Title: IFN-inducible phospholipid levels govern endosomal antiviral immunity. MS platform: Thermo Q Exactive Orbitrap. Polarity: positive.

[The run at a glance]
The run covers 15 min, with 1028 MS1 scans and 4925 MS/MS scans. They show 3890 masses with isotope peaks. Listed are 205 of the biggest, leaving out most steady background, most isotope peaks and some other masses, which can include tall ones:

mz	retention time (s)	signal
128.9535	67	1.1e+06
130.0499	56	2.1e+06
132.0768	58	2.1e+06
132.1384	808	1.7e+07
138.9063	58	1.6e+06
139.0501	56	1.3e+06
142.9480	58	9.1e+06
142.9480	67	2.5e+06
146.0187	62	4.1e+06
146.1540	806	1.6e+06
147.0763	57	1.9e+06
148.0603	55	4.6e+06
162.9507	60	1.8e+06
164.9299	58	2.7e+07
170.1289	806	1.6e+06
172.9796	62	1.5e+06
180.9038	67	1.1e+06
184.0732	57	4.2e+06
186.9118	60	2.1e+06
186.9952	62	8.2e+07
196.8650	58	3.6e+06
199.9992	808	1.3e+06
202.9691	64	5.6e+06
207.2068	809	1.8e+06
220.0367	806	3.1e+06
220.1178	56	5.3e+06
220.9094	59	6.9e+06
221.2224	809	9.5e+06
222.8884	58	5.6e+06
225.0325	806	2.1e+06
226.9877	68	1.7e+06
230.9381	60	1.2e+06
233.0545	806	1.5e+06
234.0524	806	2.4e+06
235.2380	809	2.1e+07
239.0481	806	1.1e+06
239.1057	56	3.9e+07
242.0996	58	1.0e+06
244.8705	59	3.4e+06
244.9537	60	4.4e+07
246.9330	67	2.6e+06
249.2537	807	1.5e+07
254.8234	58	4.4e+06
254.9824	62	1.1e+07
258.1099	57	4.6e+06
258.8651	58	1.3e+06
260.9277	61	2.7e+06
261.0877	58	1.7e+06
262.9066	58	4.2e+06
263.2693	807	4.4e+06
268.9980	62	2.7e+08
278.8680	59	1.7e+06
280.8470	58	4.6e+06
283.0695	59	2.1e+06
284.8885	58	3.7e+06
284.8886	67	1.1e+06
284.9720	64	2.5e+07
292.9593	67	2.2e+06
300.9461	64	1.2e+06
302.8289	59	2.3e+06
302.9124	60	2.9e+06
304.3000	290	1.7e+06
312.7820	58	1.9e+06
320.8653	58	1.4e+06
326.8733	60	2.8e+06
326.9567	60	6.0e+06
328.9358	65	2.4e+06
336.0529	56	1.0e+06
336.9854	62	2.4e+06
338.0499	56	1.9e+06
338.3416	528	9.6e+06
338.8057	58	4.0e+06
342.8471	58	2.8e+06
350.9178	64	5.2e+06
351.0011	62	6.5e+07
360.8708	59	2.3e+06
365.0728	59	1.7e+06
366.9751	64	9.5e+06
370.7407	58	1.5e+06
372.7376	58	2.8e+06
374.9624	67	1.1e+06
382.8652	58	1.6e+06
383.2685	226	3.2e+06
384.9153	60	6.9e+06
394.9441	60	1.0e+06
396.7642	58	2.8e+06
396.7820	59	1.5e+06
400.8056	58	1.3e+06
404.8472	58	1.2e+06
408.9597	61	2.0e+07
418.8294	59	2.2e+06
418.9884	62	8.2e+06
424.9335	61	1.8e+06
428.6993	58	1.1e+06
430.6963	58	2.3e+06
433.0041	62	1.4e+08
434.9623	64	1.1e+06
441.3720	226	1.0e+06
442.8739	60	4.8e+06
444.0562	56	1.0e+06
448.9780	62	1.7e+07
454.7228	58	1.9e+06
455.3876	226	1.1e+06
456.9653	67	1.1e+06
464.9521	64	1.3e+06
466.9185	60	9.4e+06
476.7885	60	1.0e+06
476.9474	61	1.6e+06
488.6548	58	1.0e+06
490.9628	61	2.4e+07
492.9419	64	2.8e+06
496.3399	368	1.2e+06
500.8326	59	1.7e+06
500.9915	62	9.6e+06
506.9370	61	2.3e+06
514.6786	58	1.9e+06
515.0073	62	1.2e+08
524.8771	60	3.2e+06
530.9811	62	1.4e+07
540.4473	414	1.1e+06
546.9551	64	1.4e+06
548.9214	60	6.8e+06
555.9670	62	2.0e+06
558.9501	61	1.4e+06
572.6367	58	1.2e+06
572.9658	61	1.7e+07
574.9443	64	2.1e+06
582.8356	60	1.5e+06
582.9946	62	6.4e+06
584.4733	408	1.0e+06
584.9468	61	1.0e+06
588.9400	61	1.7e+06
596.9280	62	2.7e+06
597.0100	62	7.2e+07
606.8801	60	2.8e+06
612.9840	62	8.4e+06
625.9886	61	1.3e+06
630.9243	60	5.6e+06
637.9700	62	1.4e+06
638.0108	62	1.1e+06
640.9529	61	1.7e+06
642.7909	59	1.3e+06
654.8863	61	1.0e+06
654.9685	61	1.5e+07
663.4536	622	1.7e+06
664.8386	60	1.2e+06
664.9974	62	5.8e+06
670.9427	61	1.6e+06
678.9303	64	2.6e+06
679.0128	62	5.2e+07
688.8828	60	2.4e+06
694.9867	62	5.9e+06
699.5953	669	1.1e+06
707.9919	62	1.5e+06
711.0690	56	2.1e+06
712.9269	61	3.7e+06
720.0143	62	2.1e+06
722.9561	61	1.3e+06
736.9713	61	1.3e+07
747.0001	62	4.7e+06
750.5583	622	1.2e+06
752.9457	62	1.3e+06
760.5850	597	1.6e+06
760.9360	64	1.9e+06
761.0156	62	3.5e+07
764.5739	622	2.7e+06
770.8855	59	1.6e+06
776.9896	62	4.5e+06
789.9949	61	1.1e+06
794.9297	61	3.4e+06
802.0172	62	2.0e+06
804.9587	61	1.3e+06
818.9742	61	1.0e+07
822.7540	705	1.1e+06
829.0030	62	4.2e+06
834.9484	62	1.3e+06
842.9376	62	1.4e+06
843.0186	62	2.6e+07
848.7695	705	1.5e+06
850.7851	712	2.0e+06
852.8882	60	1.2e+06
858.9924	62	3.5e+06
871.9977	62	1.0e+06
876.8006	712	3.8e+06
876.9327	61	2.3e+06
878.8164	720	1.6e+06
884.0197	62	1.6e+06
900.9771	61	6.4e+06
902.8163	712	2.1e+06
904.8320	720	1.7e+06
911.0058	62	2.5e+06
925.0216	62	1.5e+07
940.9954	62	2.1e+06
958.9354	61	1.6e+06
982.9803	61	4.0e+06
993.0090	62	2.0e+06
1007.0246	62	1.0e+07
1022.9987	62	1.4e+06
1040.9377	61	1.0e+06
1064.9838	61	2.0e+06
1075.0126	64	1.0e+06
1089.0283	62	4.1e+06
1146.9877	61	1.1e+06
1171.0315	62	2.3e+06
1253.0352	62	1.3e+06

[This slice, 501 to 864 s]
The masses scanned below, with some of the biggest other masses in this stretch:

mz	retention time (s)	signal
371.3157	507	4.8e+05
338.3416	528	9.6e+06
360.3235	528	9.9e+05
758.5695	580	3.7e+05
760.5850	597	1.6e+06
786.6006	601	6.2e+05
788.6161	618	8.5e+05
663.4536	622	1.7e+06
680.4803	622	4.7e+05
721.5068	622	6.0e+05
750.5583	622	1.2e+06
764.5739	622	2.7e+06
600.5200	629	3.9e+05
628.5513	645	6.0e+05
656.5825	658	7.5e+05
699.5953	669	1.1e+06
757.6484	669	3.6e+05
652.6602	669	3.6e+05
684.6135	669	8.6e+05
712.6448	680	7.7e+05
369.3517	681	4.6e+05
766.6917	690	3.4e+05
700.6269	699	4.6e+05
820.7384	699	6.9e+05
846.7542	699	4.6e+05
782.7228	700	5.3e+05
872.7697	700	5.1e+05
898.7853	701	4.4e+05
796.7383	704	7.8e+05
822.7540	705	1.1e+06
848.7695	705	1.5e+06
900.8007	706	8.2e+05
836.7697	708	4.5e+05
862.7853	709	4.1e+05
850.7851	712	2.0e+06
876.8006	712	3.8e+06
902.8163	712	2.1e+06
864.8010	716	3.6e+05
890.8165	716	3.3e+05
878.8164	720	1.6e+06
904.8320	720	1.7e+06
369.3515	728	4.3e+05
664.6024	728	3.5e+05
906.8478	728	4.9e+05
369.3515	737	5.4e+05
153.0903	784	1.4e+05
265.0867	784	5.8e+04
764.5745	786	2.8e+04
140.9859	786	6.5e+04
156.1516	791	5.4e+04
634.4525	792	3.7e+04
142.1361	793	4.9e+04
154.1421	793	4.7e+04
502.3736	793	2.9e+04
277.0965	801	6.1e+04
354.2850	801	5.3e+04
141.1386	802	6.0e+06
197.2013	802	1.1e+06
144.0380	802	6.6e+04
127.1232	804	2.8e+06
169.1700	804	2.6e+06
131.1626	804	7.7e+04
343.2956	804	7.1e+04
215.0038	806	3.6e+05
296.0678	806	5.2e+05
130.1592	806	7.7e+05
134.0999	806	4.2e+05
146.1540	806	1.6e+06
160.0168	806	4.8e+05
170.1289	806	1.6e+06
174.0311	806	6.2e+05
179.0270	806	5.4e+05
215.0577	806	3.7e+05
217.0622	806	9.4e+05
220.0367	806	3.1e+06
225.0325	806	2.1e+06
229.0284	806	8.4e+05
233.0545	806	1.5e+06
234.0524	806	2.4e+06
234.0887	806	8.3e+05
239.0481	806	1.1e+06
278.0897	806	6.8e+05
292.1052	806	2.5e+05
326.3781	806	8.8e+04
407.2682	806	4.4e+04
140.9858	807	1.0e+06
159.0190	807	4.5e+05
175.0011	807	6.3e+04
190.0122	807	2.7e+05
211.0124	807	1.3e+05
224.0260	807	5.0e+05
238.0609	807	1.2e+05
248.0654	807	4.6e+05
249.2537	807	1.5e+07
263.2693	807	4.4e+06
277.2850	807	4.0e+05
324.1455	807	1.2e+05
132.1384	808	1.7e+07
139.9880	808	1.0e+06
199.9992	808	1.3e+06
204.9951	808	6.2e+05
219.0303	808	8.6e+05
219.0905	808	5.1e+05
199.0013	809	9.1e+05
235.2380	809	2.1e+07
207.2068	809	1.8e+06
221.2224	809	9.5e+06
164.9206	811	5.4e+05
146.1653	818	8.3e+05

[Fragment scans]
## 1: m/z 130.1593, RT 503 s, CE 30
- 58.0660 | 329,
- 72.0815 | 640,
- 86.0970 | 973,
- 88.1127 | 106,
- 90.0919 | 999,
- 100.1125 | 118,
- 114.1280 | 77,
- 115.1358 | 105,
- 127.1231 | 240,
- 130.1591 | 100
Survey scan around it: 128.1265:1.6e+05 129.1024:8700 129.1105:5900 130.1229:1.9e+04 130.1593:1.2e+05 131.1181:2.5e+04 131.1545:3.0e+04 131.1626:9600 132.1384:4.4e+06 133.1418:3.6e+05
Precursor loses C3H6 to 88.1127. The ion is C8H20N+. (p = 0.95).
Structure candidates for C8H20N [M]+, most likely first: diethyl-methyl-propylazanium, CCC[N+](C)(CC)CC, p=6% | Tetraethylammonium, CC[N+](CC)(CC)CC, p=4% | something else, p=90%

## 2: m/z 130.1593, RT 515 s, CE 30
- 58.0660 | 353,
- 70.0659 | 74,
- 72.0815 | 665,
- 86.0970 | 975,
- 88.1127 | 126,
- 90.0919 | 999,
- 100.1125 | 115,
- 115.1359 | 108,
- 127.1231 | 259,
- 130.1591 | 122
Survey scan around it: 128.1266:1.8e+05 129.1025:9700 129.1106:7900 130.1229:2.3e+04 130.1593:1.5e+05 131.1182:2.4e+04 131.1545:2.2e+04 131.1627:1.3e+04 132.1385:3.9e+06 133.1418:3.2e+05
Precursor loses C3H6 to 88.1127. The ion is C8H20N+. (p = 0.95). Likely class: Organonitrogen compounds.
Structure candidates for C8H20N [M]+, most likely first: diethyl-methyl-propylazanium, CCC[N+](C)(CC)CC, p=6% | Tetraethylammonium, CC[N+](CC)(CC)CC, p=4% | something else, p=90%

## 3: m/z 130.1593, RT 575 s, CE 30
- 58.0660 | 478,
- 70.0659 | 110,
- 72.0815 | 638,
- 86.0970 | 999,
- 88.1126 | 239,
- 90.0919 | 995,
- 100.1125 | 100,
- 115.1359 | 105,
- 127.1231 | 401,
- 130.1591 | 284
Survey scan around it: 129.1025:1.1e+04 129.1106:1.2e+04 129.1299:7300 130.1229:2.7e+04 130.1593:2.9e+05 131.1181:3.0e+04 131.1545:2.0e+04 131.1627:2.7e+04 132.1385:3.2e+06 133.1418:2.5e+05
The ion is C8H20N+. (p = 0.95).
Structure candidates for C8H20N [M]+, most likely first: diethyl-methyl-propylazanium, CCC[N+](C)(CC)CC, p=6% | Tetraethylammonium, CC[N+](CC)(CC)CC, p=4% | something else, p=90%

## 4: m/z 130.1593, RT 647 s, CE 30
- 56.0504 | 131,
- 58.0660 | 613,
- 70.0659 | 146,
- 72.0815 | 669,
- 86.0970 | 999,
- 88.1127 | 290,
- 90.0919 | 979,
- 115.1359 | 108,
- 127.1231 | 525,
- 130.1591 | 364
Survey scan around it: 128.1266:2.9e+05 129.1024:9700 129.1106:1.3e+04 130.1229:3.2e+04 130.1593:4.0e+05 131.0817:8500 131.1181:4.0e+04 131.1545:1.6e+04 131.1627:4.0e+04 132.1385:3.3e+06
The ion is C8H20N+. (p = 0.95). Likely class: Organonitrogen compounds.
Structure candidates for C8H20N [M]+, most likely first: diethyl-methyl-propylazanium, CCC[N+](C)(CC)CC, p=6% | Tetraethylammonium, CC[N+](CC)(CC)CC, p=4% | something else, p=90%

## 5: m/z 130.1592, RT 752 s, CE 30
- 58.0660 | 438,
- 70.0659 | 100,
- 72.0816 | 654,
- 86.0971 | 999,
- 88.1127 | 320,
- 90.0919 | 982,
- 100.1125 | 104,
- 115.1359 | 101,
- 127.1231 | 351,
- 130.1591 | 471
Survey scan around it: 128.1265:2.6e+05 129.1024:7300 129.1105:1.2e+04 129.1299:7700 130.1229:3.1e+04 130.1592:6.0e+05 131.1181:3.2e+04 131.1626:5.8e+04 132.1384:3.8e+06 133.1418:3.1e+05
The ion is C8H20N+. (p = 0.95). Likely class: Organonitrogen compounds.
Structure candidates for C8H20N [M]+, most likely first: diethyl-methyl-propylazanium, CCC[N+](C)(CC)CC, p=6% | Tetraethylammonium, CC[N+](CC)(CC)CC, p=4% | something else, p=90%

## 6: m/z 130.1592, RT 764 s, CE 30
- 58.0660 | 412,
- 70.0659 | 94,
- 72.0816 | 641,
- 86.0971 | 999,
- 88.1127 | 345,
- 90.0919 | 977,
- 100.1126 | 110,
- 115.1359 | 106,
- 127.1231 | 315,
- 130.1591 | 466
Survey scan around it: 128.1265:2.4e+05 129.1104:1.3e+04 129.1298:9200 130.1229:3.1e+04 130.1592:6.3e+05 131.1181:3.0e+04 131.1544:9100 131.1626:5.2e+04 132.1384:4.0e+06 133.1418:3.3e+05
The ion is C8H20N+. (p = 0.95). Likely class: Organonitrogen compounds.
Structure candidates for C8H20N [M]+, most likely first: diethyl-methyl-propylazanium, CCC[N+](C)(CC)CC, p=6% | Tetraethylammonium, CC[N+](CC)(CC)CC, p=4% | something else, p=90%

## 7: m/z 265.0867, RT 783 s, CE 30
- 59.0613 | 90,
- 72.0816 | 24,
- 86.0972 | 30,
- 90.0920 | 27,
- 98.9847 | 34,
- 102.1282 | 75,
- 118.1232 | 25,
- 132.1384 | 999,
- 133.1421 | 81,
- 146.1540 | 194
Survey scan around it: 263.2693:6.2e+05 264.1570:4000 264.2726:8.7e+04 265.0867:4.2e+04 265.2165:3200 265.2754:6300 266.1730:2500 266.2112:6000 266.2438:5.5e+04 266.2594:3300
By mass alone: 102.1282 C6H16N+. Formula: undetermined. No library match.

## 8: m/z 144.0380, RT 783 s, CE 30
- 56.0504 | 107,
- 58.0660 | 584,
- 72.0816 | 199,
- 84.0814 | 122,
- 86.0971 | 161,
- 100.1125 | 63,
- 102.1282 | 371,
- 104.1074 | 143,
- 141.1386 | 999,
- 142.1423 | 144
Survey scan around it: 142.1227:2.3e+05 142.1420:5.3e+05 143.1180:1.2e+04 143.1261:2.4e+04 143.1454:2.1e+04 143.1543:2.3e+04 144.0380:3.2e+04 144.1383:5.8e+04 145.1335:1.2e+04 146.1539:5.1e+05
Formula: undetermined. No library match. The spectrum may be mixed.

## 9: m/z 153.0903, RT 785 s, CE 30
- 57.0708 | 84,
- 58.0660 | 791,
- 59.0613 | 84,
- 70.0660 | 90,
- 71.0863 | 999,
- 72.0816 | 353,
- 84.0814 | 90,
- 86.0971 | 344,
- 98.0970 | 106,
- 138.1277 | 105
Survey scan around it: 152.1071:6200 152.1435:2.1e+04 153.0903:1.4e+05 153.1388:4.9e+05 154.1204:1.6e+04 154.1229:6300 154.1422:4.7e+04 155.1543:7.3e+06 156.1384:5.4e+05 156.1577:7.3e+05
By mass alone: 84.0814 C5H10N+, 72.0816 C4H10N+. Formula: undetermined. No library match. The spectrum may be mixed.

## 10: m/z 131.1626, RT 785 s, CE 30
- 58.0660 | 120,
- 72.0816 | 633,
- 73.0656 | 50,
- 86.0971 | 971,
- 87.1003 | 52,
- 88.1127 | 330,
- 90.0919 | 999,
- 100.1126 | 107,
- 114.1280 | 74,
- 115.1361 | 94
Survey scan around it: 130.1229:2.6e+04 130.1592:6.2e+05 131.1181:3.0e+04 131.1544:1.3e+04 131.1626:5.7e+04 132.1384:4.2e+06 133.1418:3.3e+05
The ion is C8H20N+. The selected precursor is its M+1 isotope peak. (p = 0.91)

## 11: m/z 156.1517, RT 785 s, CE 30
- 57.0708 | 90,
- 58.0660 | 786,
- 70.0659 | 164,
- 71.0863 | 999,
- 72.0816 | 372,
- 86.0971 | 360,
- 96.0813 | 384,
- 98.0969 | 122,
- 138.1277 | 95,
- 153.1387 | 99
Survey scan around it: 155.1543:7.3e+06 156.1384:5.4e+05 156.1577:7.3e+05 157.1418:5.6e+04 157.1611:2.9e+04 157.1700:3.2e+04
By mass alone: 98.0969 C6H12N+, 96.0813 C6H10N+, 86.0971 C5H12N+, 72.0816 C4H10N+. Often a marker: 86.0971 (leucine or isoleucine immonium); isomers are possible. Formula: undetermined. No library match. The spectrum may be mixed.

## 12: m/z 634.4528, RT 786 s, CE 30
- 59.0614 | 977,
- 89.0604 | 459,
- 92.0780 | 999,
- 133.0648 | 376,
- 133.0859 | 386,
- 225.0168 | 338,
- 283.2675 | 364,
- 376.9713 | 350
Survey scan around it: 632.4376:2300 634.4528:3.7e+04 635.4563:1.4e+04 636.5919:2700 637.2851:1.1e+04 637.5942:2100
Best ion formula, uncertain: C33H64NO10+. This scan alone may not settle the call. Much of the strong signal is not assigned to this ion.

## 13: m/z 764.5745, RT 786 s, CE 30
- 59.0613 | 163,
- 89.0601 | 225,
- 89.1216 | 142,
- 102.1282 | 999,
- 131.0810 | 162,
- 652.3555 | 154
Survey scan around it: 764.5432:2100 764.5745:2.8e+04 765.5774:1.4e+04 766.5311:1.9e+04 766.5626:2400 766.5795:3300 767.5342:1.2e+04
By mass alone: 102.1282 C6H16N+, 89.0601 C4H9O2+. Often a marker: 89.0601 (polyethylene glycol unit); isomers are possible. Formula: undetermined. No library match.

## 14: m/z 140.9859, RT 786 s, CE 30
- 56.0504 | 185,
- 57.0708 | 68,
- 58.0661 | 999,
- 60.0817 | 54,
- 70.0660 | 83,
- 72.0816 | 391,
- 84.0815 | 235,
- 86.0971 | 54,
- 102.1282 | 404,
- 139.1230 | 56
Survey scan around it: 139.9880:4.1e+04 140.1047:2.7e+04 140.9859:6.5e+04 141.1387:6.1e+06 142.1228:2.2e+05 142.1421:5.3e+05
Formula: undetermined. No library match. The spectrum may be mixed.

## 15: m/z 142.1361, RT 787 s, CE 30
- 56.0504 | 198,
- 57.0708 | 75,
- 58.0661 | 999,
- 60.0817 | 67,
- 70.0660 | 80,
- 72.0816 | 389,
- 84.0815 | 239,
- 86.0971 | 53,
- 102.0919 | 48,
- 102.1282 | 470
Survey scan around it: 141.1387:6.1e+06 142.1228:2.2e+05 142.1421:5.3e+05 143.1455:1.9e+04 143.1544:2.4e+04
By mass alone: 86.0971 C5H12N+, 84.0815 C5H10N+. Often a marker: 84.0815 (lysine or pipecolate immonium); isomers are possible. Formula: undetermined. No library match. The spectrum may be mixed.

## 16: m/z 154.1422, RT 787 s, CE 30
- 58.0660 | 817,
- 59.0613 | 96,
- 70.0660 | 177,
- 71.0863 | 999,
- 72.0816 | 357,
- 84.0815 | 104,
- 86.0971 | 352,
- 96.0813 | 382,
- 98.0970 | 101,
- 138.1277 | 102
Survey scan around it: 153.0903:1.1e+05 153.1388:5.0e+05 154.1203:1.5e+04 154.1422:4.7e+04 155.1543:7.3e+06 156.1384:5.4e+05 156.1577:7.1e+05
The ion is C9H17N2+. The selected precursor is its M+1 isotope peak. (p = 0.97)

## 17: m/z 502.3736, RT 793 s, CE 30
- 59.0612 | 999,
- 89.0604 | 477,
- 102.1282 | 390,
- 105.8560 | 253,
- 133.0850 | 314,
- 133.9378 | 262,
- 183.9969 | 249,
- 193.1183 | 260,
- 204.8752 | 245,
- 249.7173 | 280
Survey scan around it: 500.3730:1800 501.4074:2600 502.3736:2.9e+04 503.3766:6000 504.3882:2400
Best ion formula, uncertain: C27H52NO7+. This scan alone may not settle the call. Much of the strong signal is not assigned to this ion.

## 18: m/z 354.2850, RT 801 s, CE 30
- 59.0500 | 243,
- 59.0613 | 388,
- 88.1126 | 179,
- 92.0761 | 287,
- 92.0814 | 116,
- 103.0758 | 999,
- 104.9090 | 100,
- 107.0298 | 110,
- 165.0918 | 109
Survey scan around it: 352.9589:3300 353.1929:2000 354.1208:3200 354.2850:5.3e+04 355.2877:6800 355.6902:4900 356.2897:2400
By mass alone: 103.0758 C5H11O2+, 88.1126 C5H14N+. Formula: undetermined. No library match.

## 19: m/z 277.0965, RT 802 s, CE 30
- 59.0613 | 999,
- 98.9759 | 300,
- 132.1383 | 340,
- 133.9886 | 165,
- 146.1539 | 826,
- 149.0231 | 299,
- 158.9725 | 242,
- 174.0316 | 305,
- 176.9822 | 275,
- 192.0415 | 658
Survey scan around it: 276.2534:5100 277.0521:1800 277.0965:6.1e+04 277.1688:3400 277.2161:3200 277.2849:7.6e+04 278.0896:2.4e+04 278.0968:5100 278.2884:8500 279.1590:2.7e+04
Formula: undetermined. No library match. The spectrum may be mixed.

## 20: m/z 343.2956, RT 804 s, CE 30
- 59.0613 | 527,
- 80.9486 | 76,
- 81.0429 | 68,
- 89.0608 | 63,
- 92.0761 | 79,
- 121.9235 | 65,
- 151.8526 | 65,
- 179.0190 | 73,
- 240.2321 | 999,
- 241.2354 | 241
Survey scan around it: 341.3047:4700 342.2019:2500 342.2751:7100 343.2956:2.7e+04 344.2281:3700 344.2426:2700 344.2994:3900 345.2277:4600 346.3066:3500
The ion is C19H39N2O3+.

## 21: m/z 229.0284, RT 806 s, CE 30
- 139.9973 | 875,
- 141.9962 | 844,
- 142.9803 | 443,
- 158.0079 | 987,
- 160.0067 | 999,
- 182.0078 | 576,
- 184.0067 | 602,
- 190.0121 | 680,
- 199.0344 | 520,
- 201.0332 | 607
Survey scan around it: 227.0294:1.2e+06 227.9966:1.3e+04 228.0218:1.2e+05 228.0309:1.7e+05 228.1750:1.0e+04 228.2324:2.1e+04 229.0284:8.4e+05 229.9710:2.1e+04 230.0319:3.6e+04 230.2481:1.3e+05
Precursor loses CO to 201.0332, CH3NO to 184.0067. Formula: undetermined. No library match.

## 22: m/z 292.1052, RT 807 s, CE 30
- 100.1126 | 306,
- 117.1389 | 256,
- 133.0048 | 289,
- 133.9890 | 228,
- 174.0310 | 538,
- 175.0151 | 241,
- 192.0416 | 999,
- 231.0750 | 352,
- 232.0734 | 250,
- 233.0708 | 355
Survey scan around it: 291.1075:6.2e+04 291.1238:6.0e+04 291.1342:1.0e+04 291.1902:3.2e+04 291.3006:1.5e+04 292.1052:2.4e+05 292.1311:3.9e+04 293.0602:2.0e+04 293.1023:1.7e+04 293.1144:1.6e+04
By mass alone: 117.1389 C6H17N2+, 100.1126 C6H14N+. Formula: undetermined. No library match.

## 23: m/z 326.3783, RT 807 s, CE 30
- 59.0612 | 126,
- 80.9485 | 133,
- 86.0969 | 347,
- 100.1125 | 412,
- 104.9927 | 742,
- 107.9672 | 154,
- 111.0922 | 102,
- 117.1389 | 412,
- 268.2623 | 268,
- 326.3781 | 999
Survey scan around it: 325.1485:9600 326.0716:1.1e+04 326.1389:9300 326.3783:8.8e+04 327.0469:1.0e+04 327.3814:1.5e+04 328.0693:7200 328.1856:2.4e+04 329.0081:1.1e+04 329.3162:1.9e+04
By mass alone: 117.1389 C6H17N2+, 111.0922 C6H11N2+, 100.1125 C6H14N+, 86.0969 C5H12N+. Often a marker: 86.0969 (leucine or isoleucine immonium); isomers are possible. Formula: undetermined. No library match.

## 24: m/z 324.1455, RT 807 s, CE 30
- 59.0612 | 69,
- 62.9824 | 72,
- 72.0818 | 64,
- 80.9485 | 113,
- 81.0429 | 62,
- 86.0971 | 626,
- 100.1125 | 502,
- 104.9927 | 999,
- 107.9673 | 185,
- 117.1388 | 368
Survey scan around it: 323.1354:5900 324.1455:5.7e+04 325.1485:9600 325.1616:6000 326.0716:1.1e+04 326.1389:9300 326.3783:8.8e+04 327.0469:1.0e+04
By mass alone: 117.1388 C6H17N2+, 100.1125 C6H14N+, 86.0971 C5H12N+. Often a marker: 86.0971 (leucine or isoleucine immonium); isomers are possible. Formula: undetermined. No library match.

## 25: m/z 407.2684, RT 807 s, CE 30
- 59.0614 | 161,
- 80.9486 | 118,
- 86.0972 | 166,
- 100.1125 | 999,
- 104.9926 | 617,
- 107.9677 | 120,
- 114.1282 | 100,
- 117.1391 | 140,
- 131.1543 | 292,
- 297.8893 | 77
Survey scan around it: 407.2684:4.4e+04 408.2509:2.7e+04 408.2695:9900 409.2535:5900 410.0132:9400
By mass alone: 117.1391 C6H17N2+, 114.1282 C7H16N+, 100.1125 C6H14N+, 86.0972 C5H12N+. Often a marker: 86.0972 (leucine or isoleucine immonium); isomers are possible. Formula: undetermined. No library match.

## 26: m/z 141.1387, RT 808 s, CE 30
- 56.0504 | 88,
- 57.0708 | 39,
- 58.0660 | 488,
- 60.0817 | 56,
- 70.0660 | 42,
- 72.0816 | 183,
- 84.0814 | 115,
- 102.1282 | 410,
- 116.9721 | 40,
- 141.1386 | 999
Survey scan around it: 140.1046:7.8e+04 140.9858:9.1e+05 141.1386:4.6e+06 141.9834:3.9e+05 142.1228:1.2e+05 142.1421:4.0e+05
C8H17N2+; most likely C8H16N2 as [M+H]+. No structure assigned. (p = 0.72)

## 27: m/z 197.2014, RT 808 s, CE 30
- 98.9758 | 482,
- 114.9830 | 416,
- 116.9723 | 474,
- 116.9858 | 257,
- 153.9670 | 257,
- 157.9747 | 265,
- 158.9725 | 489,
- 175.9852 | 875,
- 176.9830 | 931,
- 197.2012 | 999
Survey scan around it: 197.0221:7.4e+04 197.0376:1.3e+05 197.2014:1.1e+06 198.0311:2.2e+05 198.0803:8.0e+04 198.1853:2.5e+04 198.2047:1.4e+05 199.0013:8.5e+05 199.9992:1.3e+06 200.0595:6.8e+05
The ion is C12H25N2+. This scan alone may not settle the call. Much of the strong signal is not assigned to this ion.

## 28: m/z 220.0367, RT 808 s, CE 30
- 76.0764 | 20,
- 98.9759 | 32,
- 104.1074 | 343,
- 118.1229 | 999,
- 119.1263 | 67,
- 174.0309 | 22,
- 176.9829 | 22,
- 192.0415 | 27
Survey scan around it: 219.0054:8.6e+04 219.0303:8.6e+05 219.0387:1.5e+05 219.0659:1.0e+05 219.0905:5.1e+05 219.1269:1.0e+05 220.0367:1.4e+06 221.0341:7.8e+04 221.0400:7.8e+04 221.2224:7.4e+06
Formula: undetermined. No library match.

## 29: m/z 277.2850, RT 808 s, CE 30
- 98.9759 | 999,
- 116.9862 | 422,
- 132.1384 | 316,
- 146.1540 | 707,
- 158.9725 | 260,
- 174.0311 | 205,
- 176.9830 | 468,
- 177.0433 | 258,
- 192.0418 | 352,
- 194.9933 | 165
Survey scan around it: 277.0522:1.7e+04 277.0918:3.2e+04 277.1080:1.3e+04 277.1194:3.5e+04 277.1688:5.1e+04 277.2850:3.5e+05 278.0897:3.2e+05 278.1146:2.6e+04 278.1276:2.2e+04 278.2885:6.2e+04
By mass alone: 132.1384 C7H18NO+. Formula: undetermined. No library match.

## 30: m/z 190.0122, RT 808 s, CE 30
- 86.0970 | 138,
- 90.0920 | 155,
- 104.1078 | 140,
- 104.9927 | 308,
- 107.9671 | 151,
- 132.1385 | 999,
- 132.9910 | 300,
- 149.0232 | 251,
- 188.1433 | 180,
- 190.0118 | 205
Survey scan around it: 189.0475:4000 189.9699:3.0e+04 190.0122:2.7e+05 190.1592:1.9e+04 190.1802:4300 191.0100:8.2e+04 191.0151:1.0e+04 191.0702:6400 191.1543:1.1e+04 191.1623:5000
Formula: undetermined. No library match.

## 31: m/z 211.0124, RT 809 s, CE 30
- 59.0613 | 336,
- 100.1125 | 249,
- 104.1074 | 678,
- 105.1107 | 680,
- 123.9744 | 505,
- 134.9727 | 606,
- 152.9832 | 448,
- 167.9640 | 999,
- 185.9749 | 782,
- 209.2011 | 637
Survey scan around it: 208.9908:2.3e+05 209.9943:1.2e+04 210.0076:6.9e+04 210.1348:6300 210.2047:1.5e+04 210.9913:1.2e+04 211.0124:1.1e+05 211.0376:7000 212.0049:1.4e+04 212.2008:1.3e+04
Formula: undetermined. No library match.

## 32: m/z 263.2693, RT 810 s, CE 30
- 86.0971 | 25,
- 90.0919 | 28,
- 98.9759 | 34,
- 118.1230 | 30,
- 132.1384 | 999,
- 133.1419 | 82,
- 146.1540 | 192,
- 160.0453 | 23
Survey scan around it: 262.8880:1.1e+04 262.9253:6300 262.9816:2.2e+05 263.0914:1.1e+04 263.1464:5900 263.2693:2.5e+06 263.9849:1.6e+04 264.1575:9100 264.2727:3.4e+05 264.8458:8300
C14H35N2O2+; most likely C7H17NO as [2M+H]+. No structure assigned. This ion alone may not settle the call. (p = 0.74)

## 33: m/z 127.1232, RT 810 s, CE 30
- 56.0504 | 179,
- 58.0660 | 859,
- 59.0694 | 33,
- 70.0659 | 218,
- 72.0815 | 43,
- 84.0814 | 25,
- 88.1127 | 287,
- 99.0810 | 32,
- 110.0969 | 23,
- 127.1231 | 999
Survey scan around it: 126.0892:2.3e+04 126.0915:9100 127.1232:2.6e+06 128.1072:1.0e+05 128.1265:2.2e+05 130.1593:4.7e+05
C7H15N2+; most likely C7H14N2 as [M+H]+. No structure assigned. (p = 0.71)

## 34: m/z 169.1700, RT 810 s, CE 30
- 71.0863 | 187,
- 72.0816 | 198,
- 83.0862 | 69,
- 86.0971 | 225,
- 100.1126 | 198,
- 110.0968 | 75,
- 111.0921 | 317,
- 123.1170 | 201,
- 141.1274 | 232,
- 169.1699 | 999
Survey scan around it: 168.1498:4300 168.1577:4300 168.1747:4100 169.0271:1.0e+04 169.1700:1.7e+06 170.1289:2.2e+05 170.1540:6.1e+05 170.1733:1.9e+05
Precursor loses C3H9N to 110.0968. Best ion formula, uncertain: C10H21N2+. (p = 0.56)

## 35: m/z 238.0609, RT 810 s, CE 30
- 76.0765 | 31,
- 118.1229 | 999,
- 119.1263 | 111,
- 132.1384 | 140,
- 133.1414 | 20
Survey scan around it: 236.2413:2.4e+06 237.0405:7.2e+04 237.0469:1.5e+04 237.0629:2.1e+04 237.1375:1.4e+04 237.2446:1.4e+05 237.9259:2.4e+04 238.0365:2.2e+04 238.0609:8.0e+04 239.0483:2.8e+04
Formula: undetermined. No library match.

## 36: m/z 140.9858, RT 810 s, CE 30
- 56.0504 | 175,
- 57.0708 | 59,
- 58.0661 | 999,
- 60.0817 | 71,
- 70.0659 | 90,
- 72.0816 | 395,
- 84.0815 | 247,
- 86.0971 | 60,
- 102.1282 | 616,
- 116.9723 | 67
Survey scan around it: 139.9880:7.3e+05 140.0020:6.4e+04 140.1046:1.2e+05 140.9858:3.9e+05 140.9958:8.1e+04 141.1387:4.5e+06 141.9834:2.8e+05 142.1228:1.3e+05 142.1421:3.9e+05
Formula: undetermined. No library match. The spectrum may be mixed.

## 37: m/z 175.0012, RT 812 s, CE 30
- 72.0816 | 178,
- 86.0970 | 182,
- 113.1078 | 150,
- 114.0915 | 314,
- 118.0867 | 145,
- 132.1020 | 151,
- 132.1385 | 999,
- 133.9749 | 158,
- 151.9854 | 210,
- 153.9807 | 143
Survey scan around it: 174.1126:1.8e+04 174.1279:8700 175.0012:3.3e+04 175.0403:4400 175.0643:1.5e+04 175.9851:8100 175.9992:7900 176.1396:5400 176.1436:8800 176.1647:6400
Formula: undetermined. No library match.

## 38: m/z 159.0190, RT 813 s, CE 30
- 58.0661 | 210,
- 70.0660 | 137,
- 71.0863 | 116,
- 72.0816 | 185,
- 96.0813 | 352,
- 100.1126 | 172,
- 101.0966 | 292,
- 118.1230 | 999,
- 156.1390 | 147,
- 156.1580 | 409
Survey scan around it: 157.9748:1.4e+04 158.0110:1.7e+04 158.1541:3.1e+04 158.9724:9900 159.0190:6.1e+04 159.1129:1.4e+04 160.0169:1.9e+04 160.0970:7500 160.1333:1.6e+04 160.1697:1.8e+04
Formula: undetermined. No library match.

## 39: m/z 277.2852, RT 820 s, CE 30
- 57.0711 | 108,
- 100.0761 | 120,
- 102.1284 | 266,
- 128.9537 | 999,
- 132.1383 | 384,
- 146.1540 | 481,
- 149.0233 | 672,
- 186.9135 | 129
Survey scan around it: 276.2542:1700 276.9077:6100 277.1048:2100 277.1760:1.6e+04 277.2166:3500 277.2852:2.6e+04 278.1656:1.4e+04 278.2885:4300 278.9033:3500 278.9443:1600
By mass alone: 102.1284 C6H16N+. Formula: undetermined. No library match. The spectrum may be mixed.

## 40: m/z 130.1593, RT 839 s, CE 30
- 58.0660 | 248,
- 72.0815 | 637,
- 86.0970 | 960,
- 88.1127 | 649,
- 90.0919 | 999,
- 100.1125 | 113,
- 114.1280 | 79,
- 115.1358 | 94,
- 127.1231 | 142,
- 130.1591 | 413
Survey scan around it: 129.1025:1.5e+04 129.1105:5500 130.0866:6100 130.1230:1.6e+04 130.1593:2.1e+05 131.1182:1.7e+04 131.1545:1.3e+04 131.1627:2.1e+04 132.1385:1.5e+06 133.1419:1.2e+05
Precursor loses C3H6 to 88.1127. The ion is C8H20N+. (p = 0.95). Likely class: Organonitrogen compounds.
Structure candidates for C8H20N [M]+, most likely first: diethyl-methyl-propylazanium, CCC[N+](C)(CC)CC, p=6% | Tetraethylammonium, CC[N+](CC)(CC)CC, p=4% | something else, p=90%

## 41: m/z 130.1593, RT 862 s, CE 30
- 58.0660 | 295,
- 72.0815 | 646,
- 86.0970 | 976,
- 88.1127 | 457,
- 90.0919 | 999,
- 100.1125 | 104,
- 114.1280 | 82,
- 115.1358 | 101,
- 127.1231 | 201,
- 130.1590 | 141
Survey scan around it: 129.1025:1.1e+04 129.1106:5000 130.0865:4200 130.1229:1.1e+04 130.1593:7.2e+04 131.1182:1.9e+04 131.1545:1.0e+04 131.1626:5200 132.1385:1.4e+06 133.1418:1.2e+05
Precursor loses C3H6 to 88.1127. The ion is C8H20N+. (p = 0.95).
Structure candidates for C8H20N [M]+, most likely first: diethyl-methyl-propylazanium, CCC[N+](C)(CC)CC, p=6% | Tetraethylammonium, CC[N+](CC)(CC)CC, p=4% | something else, p=90%

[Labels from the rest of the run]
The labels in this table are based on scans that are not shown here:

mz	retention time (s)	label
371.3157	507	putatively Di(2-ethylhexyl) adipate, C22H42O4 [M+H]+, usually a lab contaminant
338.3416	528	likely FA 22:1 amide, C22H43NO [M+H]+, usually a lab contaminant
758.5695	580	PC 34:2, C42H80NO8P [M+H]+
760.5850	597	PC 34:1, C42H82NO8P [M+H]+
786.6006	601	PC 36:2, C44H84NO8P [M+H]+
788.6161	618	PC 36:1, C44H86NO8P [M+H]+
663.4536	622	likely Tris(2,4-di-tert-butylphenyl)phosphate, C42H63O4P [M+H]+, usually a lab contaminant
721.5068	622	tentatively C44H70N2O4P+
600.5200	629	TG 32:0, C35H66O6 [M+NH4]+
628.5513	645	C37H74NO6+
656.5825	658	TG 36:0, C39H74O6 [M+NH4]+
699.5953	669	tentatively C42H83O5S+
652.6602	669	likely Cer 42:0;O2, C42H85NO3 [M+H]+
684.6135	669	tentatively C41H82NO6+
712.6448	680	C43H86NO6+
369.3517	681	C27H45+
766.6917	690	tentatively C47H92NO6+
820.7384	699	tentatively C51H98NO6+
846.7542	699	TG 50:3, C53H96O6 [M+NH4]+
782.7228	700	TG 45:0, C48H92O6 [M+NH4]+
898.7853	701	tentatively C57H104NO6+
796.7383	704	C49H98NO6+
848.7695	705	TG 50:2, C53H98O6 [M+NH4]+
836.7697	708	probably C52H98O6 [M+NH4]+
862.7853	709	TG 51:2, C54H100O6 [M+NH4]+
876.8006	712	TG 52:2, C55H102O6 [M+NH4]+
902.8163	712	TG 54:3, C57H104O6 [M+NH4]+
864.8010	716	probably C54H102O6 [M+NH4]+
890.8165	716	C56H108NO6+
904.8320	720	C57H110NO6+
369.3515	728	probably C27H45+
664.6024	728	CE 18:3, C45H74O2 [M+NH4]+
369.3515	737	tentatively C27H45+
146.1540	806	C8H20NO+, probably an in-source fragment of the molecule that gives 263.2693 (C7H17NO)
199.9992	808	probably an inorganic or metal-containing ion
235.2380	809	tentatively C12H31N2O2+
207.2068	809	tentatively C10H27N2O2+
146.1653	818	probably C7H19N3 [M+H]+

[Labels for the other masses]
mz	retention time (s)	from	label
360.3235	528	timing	probably [M+Na]+ of the molecule that gives 338.3416 (likely FA 22:1 amide), usually a lab contaminant
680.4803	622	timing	probably [M+NH4]+ of the molecule that gives 663.4536 (likely Tris(2,4-di-tert-butylphenyl)phosphate), usually a lab contaminant
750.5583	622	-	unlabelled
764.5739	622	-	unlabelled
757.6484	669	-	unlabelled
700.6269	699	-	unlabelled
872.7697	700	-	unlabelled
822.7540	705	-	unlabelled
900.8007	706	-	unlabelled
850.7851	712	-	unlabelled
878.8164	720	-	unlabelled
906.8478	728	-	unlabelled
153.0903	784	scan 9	unlabelled
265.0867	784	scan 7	unlabelled
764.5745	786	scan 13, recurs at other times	unlabelled (perhaps background, or a peak's tail)
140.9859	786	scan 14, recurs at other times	unlabelled (perhaps background, or a peak's tail)
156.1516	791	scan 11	unlabelled
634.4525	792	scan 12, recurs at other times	tentatively C33H64NO10+ (the spectrum may be mixed) (perhaps background, or a peak's tail)
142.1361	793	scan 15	unlabelled
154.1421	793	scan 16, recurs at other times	perhaps an isotope peak of C9H17N2+ (perhaps background, or a peak's tail)
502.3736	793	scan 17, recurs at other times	tentatively C27H52NO7+ (the spectrum may be mixed) (perhaps background, or a peak's tail)
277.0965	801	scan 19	unlabelled
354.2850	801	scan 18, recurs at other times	unlabelled (perhaps background, or a peak's tail)
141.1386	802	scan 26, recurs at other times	probably C8H16N2 [M+H]+ (perhaps background, or a peak's tail)
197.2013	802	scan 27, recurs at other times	probably C12H25N2+ (the spectrum may be mixed) (perhaps background, or a peak's tail)
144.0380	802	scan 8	unlabelled
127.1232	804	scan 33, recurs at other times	probably C7H14N2 [M+H]+ (perhaps background, or a peak's tail)
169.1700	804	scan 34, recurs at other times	tentatively C10H21N2+ (perhaps background, or a peak's tail)
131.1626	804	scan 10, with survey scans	probably an isotope peak of 130.1592
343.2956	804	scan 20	probably C19H39N2O3+
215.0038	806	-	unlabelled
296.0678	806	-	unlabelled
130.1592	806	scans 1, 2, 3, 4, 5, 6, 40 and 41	C8H20N+
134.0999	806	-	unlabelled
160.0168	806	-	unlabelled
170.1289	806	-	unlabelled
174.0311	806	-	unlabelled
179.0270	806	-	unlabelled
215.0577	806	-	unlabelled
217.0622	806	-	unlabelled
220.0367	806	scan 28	unlabelled
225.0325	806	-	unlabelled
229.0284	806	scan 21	unlabelled
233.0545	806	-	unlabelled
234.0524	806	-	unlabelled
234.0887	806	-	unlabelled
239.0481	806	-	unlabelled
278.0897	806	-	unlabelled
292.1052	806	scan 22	unlabelled
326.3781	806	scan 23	unlabelled
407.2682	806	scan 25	unlabelled
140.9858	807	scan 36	unlabelled
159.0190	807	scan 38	unlabelled
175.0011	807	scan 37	unlabelled
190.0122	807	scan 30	unlabelled
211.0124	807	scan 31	unlabelled
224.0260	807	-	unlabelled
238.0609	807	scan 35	unlabelled
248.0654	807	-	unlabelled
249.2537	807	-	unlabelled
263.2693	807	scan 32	probably C7H17NO [2M+H]+
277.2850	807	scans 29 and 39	unlabelled
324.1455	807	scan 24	unlabelled
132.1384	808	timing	probably [M+H]+ of the molecule that gives 263.2693 (C7H17NO)
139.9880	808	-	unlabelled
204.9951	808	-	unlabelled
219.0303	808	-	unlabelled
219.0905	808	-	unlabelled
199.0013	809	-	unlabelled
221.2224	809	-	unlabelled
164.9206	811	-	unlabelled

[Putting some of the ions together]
- At 528 s, 2 masses probably come from one molecule, likely FA 22:1 amide (C22H43NO), usually a lab contaminant: 338.3416 [M+H]+ and 360.3235 [M+Na]+.
- At 622 s, 2 masses probably come from one molecule, likely Tris(2,4-di-tert-butylphenyl)phosphate (C42H63O4P), usually a lab contaminant: 663.4536 [M+H]+ and 680.4803 [M+NH4]+.
- At 807 s, 3 masses probably come from one molecule, C7H17NO: 263.2693 [2M+H]+, 132.1384 [M+H]+ and 146.1540 fragment.